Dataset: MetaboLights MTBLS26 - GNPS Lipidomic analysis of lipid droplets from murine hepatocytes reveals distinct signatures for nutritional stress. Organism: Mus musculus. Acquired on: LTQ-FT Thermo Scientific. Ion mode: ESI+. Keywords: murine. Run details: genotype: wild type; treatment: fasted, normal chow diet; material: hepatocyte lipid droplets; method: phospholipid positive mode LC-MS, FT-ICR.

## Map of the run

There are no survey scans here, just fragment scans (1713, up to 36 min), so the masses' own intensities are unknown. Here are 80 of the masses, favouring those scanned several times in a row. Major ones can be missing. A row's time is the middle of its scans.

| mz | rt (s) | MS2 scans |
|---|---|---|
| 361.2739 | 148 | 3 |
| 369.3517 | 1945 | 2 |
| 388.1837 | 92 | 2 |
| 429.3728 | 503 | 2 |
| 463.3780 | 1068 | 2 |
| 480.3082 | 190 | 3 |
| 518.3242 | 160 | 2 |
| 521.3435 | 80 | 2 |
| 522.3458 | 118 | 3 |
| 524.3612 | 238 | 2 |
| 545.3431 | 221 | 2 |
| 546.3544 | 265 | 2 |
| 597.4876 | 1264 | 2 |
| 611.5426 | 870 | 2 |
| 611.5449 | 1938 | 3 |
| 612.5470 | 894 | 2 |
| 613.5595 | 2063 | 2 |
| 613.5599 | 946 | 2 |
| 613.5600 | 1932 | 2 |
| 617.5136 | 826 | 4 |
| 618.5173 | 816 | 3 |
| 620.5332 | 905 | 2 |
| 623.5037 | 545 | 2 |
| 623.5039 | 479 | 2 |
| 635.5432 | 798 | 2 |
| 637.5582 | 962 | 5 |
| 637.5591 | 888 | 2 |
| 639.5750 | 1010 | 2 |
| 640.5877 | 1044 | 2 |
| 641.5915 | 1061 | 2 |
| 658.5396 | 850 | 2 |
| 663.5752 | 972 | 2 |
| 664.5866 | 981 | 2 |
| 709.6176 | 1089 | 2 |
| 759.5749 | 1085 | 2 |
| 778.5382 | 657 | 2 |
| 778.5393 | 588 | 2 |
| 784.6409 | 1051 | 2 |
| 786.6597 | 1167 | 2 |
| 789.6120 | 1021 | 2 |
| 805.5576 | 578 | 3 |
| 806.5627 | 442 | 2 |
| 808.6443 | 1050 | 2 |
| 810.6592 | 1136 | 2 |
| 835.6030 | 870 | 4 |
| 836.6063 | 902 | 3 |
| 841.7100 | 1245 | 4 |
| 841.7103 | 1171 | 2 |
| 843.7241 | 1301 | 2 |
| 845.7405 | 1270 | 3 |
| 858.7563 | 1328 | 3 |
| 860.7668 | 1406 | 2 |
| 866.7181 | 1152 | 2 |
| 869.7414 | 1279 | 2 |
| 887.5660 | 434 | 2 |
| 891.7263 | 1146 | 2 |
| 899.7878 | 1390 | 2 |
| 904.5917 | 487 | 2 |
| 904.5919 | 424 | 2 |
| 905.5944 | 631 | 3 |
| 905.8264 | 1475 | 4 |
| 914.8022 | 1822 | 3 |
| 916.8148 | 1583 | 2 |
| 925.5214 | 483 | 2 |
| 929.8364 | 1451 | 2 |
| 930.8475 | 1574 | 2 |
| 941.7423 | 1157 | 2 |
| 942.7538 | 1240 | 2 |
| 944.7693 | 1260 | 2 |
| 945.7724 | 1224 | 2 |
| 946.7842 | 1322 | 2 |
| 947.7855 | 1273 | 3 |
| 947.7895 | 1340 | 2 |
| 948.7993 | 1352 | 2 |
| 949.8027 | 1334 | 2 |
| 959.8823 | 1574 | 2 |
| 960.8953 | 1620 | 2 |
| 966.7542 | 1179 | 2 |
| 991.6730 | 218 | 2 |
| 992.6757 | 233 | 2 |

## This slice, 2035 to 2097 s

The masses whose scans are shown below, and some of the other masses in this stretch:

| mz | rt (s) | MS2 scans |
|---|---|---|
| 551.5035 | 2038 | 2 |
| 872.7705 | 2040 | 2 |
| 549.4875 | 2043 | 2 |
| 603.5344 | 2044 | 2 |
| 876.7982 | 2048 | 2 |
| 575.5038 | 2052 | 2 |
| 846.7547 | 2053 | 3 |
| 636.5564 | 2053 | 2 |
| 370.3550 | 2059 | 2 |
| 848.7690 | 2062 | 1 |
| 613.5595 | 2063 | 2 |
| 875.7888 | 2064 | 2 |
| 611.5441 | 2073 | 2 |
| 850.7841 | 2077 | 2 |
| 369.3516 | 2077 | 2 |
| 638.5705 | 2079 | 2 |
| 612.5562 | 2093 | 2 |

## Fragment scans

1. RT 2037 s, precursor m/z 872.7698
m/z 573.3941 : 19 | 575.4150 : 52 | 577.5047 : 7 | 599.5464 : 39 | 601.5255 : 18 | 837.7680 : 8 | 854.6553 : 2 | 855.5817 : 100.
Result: Best ion formula, uncertain: C55H102NO6+. Some main peaks are unassigned, so the spectrum may be mixed.

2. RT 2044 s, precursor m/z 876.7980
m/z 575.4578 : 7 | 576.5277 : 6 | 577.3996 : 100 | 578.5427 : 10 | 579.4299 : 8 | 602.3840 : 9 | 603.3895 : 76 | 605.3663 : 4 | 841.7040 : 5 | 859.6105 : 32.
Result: Best ion formula, uncertain: C55H106NO6+. A better scan would help confirm this. Some main peaks are unassigned, so the spectrum may be mixed.

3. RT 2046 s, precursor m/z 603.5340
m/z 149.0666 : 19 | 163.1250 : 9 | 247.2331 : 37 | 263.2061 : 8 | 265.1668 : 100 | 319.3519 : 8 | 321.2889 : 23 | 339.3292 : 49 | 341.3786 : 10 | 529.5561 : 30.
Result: Best ion formula, uncertain: C39H71O4+. A better scan would help confirm this. Some main peaks are unassigned, so the spectrum may be mixed.

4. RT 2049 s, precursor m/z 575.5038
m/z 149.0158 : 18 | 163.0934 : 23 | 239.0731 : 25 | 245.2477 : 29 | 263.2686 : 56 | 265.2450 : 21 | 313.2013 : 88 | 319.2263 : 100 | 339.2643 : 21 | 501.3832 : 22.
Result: Best ion formula, uncertain: C37H67O4+. Some main peaks are unassigned, so the spectrum may be mixed.

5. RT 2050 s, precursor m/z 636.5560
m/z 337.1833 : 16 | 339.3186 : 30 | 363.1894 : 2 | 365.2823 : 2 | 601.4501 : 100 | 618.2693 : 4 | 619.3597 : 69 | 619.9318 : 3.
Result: Best ion formula, uncertain: C39H74NO5+. Some main peaks are unassigned, so the spectrum may be mixed.

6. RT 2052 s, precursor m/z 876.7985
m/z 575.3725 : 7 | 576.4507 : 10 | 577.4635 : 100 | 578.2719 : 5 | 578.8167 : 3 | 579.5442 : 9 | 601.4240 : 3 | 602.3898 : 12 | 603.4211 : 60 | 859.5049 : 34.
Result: Best ion formula, uncertain: C55H106NO6+. A better scan would help confirm this. Some main peaks are unassigned, so the spectrum may be mixed.

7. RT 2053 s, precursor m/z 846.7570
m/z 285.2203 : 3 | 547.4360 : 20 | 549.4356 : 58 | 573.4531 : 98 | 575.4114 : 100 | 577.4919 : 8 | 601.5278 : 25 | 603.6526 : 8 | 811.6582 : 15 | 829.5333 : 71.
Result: Best ion formula, uncertain: C53H100NO6+. Some main peaks are unassigned, so the spectrum may be mixed.

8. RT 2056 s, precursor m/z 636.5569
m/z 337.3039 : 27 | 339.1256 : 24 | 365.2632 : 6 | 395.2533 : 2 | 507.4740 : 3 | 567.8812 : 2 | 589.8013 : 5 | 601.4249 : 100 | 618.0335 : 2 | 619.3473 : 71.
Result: Best ion formula, uncertain: C39H74NO5+. A better scan would help confirm this. Some main peaks are unassigned, so the spectrum may be mixed.

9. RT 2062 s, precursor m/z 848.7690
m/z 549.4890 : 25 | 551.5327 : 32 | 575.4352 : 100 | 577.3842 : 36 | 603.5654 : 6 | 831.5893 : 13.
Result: Best ion formula, uncertain: C53H102NO6+. Some main peaks are unassigned, so the spectrum may be mixed.

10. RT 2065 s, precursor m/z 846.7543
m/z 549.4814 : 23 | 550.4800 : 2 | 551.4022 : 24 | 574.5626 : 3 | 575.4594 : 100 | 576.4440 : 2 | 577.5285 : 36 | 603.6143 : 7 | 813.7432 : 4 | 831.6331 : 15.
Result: Best ion formula, uncertain: C53H100NO6+. A better scan would help confirm this.

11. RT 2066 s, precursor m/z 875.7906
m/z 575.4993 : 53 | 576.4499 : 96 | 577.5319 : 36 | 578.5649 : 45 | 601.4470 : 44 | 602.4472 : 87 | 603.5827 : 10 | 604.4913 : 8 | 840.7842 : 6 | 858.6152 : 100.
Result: Best ion formula, uncertain: C55H104NO6+. What was isolated is the M+1 isotope of that ion.

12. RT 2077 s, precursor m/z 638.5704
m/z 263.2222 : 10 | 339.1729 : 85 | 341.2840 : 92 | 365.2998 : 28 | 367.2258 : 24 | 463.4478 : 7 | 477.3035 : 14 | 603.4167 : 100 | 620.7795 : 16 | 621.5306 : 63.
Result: Best ion formula, uncertain: C39H76NO5+. A better scan would help confirm this.

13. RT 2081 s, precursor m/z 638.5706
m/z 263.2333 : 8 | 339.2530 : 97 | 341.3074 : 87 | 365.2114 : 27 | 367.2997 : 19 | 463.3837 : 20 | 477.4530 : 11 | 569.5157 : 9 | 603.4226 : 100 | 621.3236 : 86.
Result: Best ion formula, uncertain: C39H76NO5+. Some main peaks are unassigned, so the spectrum may be mixed.

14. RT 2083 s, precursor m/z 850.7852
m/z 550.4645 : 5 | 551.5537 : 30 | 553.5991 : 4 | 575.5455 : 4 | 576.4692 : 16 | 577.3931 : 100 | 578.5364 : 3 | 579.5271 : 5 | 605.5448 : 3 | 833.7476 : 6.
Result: Best ion formula, uncertain: C53H104NO6+. Some main peaks are unassigned, so the spectrum may be mixed.

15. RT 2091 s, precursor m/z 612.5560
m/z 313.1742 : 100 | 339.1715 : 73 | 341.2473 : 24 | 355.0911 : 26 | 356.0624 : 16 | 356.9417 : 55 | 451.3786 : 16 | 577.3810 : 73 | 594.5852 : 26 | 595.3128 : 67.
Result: Best ion formula, uncertain: C37H74NO5+. Some main peaks are unassigned, so the spectrum may be mixed.

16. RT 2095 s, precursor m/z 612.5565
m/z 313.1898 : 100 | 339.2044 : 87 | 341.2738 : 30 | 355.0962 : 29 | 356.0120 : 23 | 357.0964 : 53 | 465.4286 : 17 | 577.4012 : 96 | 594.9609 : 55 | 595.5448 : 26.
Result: Best ion formula, uncertain: C37H74NO5+. A better scan would help confirm this. Some main peaks are unassigned, so the spectrum may be mixed.

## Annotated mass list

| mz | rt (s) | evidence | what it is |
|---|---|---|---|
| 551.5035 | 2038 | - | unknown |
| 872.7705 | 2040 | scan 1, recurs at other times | tentatively C55H102NO6+ (the spectrum may be mixed) (perhaps background, or a peak's tail) |
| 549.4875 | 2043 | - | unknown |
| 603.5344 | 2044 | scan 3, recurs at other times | tentatively C39H71O4+ (the spectrum may be mixed) (perhaps background, or a peak's tail) |
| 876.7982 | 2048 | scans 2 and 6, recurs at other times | tentatively C55H106NO6+ (the spectrum may be mixed) (perhaps background, or a peak's tail) |
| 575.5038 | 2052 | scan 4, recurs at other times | tentatively C37H67O4+ (the spectrum may be mixed) (perhaps background, or a peak's tail) |
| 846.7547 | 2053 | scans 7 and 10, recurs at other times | tentatively C53H100NO6+ (the spectrum may be mixed) (perhaps background, or a peak's tail) |
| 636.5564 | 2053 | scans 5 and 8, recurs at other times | tentatively C39H74NO5+ (the spectrum may be mixed) (perhaps background, or a peak's tail) |
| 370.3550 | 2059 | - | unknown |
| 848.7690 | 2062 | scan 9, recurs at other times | tentatively C53H102NO6+ (the spectrum may be mixed) (perhaps background, or a peak's tail) |
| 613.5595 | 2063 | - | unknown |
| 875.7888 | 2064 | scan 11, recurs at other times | perhaps an isotope peak of C55H104NO6+ (perhaps background, or a peak's tail) |
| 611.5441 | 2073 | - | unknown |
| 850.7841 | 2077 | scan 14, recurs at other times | tentatively C53H104NO6+ (the spectrum may be mixed) (perhaps background, or a peak's tail) |
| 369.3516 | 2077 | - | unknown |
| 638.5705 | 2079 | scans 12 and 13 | tentatively C39H76NO5+ |
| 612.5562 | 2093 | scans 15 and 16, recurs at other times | tentatively C37H74NO5+ (the spectrum may be mixed) (perhaps background, or a peak's tail) |